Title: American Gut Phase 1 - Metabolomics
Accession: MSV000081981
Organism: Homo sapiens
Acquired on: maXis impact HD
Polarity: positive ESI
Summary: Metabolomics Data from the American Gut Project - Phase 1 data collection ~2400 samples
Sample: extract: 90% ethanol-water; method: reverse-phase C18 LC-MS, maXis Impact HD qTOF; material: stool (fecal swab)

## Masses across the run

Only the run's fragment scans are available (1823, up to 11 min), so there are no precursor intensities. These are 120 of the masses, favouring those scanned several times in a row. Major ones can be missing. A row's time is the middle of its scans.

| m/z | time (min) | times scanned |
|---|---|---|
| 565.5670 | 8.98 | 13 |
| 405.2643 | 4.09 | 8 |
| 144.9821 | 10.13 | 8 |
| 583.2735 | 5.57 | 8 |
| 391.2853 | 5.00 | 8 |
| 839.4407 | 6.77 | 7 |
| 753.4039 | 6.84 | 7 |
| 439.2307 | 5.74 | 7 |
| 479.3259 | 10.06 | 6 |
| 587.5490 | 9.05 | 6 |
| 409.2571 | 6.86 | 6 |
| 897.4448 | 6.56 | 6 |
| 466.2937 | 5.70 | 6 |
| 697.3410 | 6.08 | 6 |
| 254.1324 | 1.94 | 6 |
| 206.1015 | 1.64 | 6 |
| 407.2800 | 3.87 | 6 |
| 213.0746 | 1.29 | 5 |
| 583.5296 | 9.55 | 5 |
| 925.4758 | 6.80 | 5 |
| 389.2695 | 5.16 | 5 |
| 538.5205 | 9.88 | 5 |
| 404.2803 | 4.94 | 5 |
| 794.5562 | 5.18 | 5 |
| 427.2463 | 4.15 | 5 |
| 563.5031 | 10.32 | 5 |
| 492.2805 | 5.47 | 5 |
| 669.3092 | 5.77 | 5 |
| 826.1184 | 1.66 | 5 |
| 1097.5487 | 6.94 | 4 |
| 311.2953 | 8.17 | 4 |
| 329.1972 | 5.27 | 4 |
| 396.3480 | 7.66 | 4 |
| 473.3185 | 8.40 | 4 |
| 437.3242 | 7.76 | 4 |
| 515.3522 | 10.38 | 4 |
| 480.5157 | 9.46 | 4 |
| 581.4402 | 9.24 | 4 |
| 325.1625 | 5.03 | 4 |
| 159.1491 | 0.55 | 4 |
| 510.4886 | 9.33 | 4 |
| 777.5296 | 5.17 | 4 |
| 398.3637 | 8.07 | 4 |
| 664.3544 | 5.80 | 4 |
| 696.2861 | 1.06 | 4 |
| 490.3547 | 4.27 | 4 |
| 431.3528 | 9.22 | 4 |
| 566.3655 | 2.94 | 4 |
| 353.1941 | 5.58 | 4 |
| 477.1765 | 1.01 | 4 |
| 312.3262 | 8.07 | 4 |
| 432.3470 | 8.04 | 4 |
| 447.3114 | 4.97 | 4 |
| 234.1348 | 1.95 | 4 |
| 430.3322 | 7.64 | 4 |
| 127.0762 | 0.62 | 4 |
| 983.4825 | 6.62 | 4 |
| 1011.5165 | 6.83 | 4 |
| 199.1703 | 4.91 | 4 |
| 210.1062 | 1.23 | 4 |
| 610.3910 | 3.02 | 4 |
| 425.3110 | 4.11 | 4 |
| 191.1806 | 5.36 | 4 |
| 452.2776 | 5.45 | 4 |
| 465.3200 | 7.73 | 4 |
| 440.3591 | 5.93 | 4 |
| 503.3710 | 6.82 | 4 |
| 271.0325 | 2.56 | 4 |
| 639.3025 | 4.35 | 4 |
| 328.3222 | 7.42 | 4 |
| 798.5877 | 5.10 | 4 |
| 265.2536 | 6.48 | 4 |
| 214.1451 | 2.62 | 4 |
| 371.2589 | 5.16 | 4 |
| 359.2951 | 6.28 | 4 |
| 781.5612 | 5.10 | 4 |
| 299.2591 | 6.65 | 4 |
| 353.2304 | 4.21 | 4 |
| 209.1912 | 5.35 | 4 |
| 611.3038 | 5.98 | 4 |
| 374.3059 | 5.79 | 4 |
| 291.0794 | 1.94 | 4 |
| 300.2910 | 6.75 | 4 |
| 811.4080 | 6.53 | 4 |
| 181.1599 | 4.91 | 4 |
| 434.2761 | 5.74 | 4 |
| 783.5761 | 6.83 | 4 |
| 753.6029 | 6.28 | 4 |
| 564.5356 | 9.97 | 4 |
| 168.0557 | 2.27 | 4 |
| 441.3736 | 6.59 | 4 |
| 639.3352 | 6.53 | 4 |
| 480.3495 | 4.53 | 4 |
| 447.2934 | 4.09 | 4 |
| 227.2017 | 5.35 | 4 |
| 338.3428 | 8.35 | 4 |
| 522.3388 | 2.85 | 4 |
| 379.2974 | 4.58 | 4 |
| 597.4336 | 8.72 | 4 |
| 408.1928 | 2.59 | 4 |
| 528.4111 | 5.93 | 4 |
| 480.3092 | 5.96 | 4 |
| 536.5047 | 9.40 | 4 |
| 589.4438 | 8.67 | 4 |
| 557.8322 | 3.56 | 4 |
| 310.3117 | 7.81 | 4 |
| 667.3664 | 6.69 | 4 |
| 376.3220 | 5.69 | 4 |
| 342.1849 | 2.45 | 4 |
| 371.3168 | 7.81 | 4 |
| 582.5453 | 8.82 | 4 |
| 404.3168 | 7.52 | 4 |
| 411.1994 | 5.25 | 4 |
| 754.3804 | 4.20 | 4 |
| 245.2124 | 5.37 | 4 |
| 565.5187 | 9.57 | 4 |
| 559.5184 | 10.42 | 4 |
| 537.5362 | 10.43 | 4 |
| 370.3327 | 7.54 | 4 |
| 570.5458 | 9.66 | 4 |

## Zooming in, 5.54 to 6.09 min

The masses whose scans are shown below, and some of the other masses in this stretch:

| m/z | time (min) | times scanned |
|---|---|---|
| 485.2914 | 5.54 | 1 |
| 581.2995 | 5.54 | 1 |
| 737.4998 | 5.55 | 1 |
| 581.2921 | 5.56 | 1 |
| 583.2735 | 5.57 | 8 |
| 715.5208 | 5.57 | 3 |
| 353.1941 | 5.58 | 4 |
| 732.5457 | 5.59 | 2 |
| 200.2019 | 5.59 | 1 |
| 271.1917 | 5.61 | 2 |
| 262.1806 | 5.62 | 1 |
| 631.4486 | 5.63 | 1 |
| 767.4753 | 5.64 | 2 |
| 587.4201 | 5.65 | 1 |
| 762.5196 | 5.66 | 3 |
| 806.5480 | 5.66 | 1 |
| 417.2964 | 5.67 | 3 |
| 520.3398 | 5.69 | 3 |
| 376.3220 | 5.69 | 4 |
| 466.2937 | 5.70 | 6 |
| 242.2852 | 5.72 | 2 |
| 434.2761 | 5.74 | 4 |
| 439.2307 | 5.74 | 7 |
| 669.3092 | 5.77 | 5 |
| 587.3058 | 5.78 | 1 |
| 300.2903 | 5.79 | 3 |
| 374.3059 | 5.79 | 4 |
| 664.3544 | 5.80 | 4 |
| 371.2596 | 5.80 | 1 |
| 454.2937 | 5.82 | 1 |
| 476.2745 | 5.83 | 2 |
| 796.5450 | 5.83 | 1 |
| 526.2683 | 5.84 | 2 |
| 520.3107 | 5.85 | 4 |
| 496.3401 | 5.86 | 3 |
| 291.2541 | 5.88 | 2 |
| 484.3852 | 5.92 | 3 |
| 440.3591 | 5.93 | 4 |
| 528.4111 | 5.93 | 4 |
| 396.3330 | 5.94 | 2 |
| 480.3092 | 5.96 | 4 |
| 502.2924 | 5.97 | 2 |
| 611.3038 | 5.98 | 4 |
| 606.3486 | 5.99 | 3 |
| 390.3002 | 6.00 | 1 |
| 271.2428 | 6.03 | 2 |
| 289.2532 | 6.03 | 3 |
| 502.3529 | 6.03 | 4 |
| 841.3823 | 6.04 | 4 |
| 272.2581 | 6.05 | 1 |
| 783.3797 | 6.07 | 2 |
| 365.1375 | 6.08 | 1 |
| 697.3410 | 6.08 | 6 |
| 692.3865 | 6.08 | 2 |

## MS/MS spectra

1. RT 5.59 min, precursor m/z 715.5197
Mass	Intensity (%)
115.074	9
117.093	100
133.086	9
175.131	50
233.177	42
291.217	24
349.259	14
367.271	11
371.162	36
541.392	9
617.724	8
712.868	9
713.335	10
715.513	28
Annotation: Assigned product ions: 367.271 C18H39O7+, 349.259 C18H37O6+, 291.217 C15H31O5+, 233.177 C12H25O4+, 117.093 C6H13O2+. [M+H]+ of C36H74O13, probably PPG (12), CC(O)COC(C)COC(C)COC(C)COC(C)COC(C)COC(C)COC(C)COC(C)COC(C)COC(C)COC(C)CO. Class: Organooxygen compounds.
Possible structures for C36H74O13 [M+H]+ (probability): PPG (12), CC(O)COC(C)COC(C)COC(C)COC(C)COC(C)COC(C)COC(C)COC(C)COC(C)COC(C)COC(C)CO, p=0.82; none of these, p=0.18

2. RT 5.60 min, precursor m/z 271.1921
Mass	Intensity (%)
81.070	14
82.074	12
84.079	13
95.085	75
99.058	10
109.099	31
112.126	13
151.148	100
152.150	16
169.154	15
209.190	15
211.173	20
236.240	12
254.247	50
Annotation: Neutral losses: C2H4O2 to 211.173. Low-mass fragments fit 81.070 C6H9+.

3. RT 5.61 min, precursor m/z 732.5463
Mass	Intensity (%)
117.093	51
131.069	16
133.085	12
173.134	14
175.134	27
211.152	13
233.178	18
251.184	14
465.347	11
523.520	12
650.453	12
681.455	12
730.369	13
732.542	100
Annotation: Comes out with scan 1, and the two masses fit one molecule, C36H74O13, as [M+H]+ there and [M+NH4]+ here. From this scan alone: No annotation.

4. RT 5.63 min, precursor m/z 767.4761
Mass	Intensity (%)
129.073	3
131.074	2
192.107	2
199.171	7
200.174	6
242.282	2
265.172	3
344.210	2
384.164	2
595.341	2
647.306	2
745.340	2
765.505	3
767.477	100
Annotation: Tentative composition C36H72NaO15+. A better scan would help confirm this.

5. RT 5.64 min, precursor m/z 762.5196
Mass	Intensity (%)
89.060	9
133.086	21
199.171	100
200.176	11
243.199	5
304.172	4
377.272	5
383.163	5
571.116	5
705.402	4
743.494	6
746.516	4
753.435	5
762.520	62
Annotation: Tentatively CCCCCCCCCC(=O)OCCOCCOCCOCCOCCOCCOCCOCCOCCOCCOCCOCCOCCO (C36H72O15, [M+NH4]+). A better scan would help confirm this.
Possible structures for C36H72O15 [M+NH4]+ (probability): CCCCCCCCCC(=O)OCCOCCOCCOCCOCCOCCOCCOCCOCCOCCOCCOCCOCCO, p=0.56; none of these, p=0.44

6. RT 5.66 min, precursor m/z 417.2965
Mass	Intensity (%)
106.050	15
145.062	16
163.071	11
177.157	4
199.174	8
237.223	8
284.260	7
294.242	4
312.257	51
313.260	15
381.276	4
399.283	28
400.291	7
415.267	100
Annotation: C21H41N2O6+; most likely C21H40N2O6 as [M+H]+. No structure assigned.

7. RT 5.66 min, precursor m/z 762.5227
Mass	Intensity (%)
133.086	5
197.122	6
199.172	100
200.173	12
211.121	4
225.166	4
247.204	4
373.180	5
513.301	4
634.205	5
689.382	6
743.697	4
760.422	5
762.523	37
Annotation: Tentative composition C36H76NO15+. A better scan would help confirm this. Much of the strong signal is not assigned to this ion.

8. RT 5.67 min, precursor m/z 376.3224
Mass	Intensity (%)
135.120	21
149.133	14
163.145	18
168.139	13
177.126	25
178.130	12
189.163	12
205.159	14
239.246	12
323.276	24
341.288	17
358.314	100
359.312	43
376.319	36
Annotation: Peaks explained: 358.314 C24H40NO+, 323.276 C24H35+. Tentatively CC(CCC(N)=O)C1CCC2C3CCC4CC(O)CCC4(C)C3CCC12C (C24H41NO2, [M+H]+).
Possible structures for C24H41NO2 [M+H]+ (probability): CC(CCC(N)=O)C1CCC2C3CCC4CC(O)CCC4(C)C3CCC12C, p=0.64; CC(CCC(N)=O)C1CCC2C3C(O)CC4CCCCC4(C)C3CCC12C, p=0.07; CC(O)C1CCC2C3CCC4CC(CCC(N)=O)CCC4(C)C3CCC12C, p=0.03; none of these, p=0.26

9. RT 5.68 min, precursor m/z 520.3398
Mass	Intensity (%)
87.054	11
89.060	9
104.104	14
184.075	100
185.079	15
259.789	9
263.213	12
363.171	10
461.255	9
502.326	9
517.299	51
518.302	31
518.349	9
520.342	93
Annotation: A weak lead: LPC 18:2, C26H50NO7P, [M+H]+.

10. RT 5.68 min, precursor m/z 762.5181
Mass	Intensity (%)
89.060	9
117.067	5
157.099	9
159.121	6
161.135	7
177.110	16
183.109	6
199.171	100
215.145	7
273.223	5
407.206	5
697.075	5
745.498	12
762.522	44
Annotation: Tentatively CCCCCCCCCC(=O)OCCOCCOCCOCCOCCOCCOCCOCCOCCOCCOCCOCCOCCO (C36H72O15, [M+NH4]+). A better scan would help confirm this.
Possible structures for C36H72O15 [M+NH4]+ (probability): CCCCCCCCCC(=O)OCCOCCOCCOCCOCCOCCOCCOCCOCCOCCOCCOCCOCCO, p=0.61; none of these, p=0.39

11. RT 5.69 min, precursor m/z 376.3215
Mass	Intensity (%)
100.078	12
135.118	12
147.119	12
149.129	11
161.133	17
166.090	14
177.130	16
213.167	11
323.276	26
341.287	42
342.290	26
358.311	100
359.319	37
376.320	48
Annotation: [M+H]+ of C24H41NO2; a weak lead is CC(CCC(N)=O)C1CCC2C3CCC4CC(O)CCC4(C)C3CCC12C or something close to it. Class: Steroids and steroid derivatives.
Possible structures for C24H41NO2 [M+H]+ (probability): CC(CCC(N)=O)C1CCC2C3CCC4CC(O)CCC4(C)C3CCC12C, p=0.36; CC(CCC(N)=O)C1CCC2C3C(O)CC4CCCCC4(C)C3CCC12C, p=0.17; none of these, p=0.47

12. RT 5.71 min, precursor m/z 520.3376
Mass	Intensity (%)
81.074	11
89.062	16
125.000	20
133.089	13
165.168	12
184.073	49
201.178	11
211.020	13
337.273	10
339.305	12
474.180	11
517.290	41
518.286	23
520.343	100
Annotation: Ion formula C26H51NO7P+; adduct and structure open. A better scan would help confirm this.

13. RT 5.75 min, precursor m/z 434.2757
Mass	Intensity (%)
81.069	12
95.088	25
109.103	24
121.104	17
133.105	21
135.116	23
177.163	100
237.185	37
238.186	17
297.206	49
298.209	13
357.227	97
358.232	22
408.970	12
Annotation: Ion formula C21H40NO8+; adduct and structure open. A better scan would help confirm this.

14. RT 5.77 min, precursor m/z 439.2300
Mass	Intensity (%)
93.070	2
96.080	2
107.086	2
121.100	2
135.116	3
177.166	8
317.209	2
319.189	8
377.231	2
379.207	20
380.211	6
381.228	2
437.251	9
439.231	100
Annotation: C21H36NaO8+; most likely C21H36O8 as [M+Na]+. No structure assigned.

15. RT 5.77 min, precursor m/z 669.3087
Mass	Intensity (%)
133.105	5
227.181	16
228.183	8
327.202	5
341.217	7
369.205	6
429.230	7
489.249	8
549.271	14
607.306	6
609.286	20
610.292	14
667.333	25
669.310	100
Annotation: Tentative composition C31H50NaO14+.

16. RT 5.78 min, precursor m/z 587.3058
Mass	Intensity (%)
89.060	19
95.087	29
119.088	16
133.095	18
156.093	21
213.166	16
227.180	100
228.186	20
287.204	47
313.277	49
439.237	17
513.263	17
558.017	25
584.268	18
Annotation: Tentative composition C29H47O12+. A better scan would help confirm this.

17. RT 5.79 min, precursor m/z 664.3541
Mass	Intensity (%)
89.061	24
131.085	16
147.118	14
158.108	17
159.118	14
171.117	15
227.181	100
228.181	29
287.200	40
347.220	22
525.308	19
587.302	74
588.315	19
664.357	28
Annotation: Tentative composition C31H54NO14+. This ion alone may not settle the call.

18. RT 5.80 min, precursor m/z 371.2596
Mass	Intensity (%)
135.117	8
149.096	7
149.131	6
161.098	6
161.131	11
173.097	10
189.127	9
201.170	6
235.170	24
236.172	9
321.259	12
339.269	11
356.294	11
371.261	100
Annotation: Tentative composition C24H35O3+. A better scan would help confirm this.

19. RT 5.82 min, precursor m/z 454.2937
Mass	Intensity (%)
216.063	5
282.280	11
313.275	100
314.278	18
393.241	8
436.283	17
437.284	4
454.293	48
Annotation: [M+H]+ of LPE 16:0, C21H44NO7P (rule-based lipid annotation).

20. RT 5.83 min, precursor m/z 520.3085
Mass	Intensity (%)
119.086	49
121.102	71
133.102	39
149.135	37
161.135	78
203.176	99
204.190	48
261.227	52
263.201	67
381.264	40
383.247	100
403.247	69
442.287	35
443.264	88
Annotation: Tentative composition C25H46NO10+. A better scan would help confirm this.

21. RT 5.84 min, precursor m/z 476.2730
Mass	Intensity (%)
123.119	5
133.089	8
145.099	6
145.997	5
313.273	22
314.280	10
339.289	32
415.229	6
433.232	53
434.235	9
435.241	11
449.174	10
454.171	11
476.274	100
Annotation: Comes out with scan 19, and together they fit one molecule, C21H44NO7P, as [M+H]+ there and [M+Na]+ here. Fragment formulas: 433.232 C19H39NaO7P+, 339.289 C19H40NaO3+, 313.273 C19H37O3+, 123.119 C9H15+. Likely the lipid LPE 16:0 (C21H44NO7P, [M+Na]+).

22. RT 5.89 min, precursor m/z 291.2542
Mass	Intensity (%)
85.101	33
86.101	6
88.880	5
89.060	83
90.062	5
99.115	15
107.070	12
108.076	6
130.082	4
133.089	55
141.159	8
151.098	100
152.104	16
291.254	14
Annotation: Tentative composition C16H35O4+. A better scan would help confirm this.
Possible structures for C16H34O4 [M+H]+ (probability): 2-[2-(2-decoxyethoxy)ethoxy]ethanol, CCCCCCCCCCOCCOCCOCCO, p=0.24; none of these, p=0.76

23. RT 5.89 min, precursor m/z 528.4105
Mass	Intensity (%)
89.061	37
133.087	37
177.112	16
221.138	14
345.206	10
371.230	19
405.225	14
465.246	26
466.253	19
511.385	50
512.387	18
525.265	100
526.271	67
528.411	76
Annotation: C26H58NO9+; most likely C26H54O9 as [M+NH4]+. No structure assigned.

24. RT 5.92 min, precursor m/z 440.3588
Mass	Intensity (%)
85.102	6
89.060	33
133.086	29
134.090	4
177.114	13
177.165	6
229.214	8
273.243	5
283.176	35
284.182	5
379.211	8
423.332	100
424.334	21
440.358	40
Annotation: [M+NH4]+ of C22H46O7; a weak lead is CCCCCCCCCCOCCOCCOCCOCCOCCOCCO or something close to it. Class: Organooxygen compounds.

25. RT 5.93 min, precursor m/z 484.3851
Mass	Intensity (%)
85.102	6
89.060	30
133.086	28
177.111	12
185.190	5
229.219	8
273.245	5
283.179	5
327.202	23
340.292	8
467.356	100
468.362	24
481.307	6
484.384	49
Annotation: [M+NH4]+ of C24H50O8; a weak lead is CCCCCCCCCCOCCOCCOCCOCCOCCOCCOCCO or something close to it. Class: Organooxygen compounds.

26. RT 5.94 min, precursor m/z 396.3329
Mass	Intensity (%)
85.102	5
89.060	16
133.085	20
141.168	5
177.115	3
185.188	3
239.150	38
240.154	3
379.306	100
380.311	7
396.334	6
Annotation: [M+NH4]+ of C20H42O6; a weak lead is 2-[2-[2-[2-(2-decoxyethoxy)ethoxy]ethoxy]ethoxy]ethanol, CCCCCCCCCCOCCOCCOCCOCCOCCO or something close to it. Class: Organooxygen compounds.
Possible structures for C20H42O6 [M+NH4]+ (probability): 2-[2-[2-[2-(2-decoxyethoxy)ethoxy]ethoxy]ethoxy]ethanol, CCCCCCCCCCOCCOCCOCCOCCOCCO, p=0.35; CC(C)CCCCCCCOCCOCCOCCOCCOCCO, p=0.11; CCCCCCC(C)CCOCCOCCOCCOCCOCCO, p=0.05; CCCCC(C)CCCCOCCOCCOCCOCCOCCO, p=0.05; CCCCCCCC(C)COCCOCCOCCOCCOCCO, p=0.05; none of these, p=0.39

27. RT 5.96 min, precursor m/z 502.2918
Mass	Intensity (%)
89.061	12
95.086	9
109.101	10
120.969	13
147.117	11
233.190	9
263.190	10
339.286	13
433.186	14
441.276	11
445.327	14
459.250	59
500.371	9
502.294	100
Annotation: A weak lead: LPE 18:1, C23H46NO7P, [M+Na]+. A better scan would help confirm this.

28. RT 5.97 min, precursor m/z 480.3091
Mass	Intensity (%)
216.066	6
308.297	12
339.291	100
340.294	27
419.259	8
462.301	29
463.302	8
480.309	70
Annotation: Comes out with scan 27, and together they fit one molecule, C23H46NO7P, as [M+Na]+ there and [M+H]+ here. Lipid: LPE 18:1 (C23H46NO7P, [M+H]+).

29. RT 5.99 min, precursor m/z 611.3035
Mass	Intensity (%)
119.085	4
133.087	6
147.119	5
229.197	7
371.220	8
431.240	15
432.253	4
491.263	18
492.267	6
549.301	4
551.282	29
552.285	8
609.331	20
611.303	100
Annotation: Tentative composition C29H48NaO12+. A better scan would help confirm this.

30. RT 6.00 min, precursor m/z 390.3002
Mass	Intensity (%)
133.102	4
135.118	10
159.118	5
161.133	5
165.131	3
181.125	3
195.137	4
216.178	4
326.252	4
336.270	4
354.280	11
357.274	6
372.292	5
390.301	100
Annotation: Tentative composition C24H40NO3+.
Possible structures (probability): CC(CCC(N)=O)C1CCC2C3C(O)CC4CC(O)CCC4(C)C3CC(O)C12C as [M+H-H2O]+, p=0.22; CC(CCC(=O)O)C1CCC2C3CCC4N(C)C(=O)CCC4(C)C3CCC12C as [M+H]+, p=0.09; CC(CCC(=O)O)C1CCC2C3CCC4CCCC(N)C4(C)C3CC(=O)C12C as [M+H]+, p=0.06; none of these, p=0.63

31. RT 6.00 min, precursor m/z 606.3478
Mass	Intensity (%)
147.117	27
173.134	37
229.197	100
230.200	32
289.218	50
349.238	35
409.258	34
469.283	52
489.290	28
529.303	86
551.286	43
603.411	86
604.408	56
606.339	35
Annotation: Tentative composition C29H52NO12+. A better scan would help confirm this.

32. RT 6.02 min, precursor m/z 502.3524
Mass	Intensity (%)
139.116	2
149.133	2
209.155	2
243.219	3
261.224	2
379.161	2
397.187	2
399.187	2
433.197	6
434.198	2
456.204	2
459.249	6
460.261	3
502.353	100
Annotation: Tentative composition C30H48NO5+. A better scan would help confirm this.

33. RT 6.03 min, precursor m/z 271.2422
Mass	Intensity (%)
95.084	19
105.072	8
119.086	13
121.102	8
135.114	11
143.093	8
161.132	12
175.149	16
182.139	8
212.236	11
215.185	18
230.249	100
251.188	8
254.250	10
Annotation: Low-mass fragments fit 121.102 C9H13+.

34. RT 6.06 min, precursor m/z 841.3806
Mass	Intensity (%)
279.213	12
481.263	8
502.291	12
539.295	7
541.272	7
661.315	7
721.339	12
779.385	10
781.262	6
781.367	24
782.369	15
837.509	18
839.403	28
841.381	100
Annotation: Tentative composition C39H62NaO18+. This ion alone may not settle the call.

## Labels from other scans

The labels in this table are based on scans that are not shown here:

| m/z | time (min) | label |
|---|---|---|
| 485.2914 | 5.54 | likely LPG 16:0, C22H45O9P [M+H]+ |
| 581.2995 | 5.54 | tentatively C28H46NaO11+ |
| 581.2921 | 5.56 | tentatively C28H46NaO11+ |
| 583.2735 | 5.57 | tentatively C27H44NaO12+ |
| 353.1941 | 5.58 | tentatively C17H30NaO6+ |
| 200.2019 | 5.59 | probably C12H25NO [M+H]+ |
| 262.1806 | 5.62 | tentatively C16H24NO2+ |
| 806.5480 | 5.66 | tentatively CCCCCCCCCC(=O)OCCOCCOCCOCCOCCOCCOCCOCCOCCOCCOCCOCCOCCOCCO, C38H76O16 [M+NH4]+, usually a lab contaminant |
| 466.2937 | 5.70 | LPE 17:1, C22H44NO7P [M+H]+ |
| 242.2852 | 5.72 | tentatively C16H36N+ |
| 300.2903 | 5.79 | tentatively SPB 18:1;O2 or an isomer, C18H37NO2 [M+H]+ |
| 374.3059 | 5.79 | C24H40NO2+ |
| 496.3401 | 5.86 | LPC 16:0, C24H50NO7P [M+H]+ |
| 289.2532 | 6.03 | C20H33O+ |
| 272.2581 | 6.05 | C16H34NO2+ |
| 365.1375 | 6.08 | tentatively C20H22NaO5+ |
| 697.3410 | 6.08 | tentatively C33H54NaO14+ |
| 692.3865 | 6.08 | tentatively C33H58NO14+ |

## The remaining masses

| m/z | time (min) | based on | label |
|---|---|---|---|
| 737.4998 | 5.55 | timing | probably [M+Na]+ of the molecule that gives 715.5208 (likely PPG (12)), usually a lab contaminant |
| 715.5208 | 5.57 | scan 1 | likely PPG (12), C36H74O13 [M+H]+, usually a lab contaminant |
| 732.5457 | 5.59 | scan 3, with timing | probably [M+NH4]+ of the molecule that gives 715.5208 (likely PPG (12)), usually a lab contaminant |
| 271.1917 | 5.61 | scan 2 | unlabelled |
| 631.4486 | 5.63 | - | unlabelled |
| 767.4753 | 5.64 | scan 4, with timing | probably [M+Na]+ of the molecule that gives 762.5196 (C36H72O15), usually a lab contaminant |
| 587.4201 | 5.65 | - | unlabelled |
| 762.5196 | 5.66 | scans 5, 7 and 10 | tentatively CCCCCCCCCC(=O)OCCOCCOCCOCCOCCOCCOCCOCCOCCOCCOCCOCCOCCO, C36H72O15 [M+NH4]+, usually a lab contaminant |
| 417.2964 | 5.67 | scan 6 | probably C21H40N2O6 [M+H]+ |
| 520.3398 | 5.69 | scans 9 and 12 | tentatively LPC 18:2, C26H50NO7P [M+H]+ |
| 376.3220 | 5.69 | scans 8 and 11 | tentatively CC(CCC(N)=O)C1CCC2C3CCC4CC(O)CCC4(C)C3CCC12C, C24H41NO2 [M+H]+ |
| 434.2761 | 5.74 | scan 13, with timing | probably [M+NH4]+ of the molecule that gives 439.2307 (C21H36O8) |
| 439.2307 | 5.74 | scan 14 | probably C21H36O8 [M+Na]+ |
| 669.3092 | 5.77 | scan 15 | tentatively C31H50NaO14+ |
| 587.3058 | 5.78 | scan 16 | tentatively C29H47O12+ |
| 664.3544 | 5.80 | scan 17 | tentatively C31H54NO14+ |
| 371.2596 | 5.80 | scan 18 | tentatively C24H35O3+ |
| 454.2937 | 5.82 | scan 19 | LPE 16:0, C21H44NO7P [M+H]+ |
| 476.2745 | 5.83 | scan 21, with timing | probably [M+Na]+ of the molecule that gives 454.2937 (LPE 16:0) |
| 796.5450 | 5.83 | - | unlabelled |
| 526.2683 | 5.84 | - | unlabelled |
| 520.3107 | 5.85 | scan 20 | tentatively C25H46NO10+ |
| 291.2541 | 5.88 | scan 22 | tentatively C16H35O4+ |
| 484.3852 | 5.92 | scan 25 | tentatively CCCCCCCCCCOCCOCCOCCOCCOCCOCCOCCO or an isomer, C24H50O8 [M+NH4]+, usually a lab contaminant |
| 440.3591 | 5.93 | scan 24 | tentatively CCCCCCCCCCOCCOCCOCCOCCOCCOCCO or an isomer, C22H46O7 [M+NH4]+, usually a lab contaminant |
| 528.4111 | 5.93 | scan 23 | probably C26H54O9 [M+NH4]+ |
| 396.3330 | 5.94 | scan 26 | tentatively 2-[2-[2-[2-(2-decoxyethoxy)ethoxy]ethoxy]ethoxy]ethanol or an isomer, C20H42O6 [M+NH4]+, usually a lab contaminant |
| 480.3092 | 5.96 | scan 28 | LPE 18:1, C23H46NO7P [M+H]+ |
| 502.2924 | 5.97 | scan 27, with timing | probably [M+Na]+ of the molecule that gives 480.3092 (LPE 18:1) |
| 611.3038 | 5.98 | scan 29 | tentatively C29H48NaO12+ |
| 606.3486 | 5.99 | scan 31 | tentatively C29H52NO12+ |
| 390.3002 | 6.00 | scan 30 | tentatively C24H40NO3+ |
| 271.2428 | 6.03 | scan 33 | unlabelled |
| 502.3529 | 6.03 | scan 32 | tentatively C30H48NO5+ |
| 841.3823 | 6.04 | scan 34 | tentatively C39H62NaO18+ |
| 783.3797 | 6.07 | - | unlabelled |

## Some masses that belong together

- At 5.57 min, 3 masses probably come from one molecule, likely PPG (12) (C36H74O13), usually a lab contaminant: 715.5208 [M+H]+, 737.4998 [M+Na]+ and 732.5457 [M+NH4]+.
- At 5.66 min, 2 masses probably come from one molecule, tentatively CCCCCCCCCC(=O)OCCOCCOCCOCCOCCOCCOCCOCCOCCOCCOCCOCCOCCO (C36H72O15), usually a lab contaminant: 762.5196 [M+NH4]+ and 767.4753 [M+Na]+.
- At 5.74 min, 2 masses probably come from one molecule, C21H36O8: 439.2307 [M+Na]+ and 434.2761 [M+NH4]+.
- At 5.82 min, 2 masses probably come from one molecule, LPE 16:0 (C21H44NO7P): 454.2937 [M+H]+ and 476.2745 [M+Na]+.
- At 5.96 min, 2 masses probably come from one molecule, LPE 18:1 (C23H46NO7P): 480.3092 [M+H]+ and 502.2924 [M+Na]+.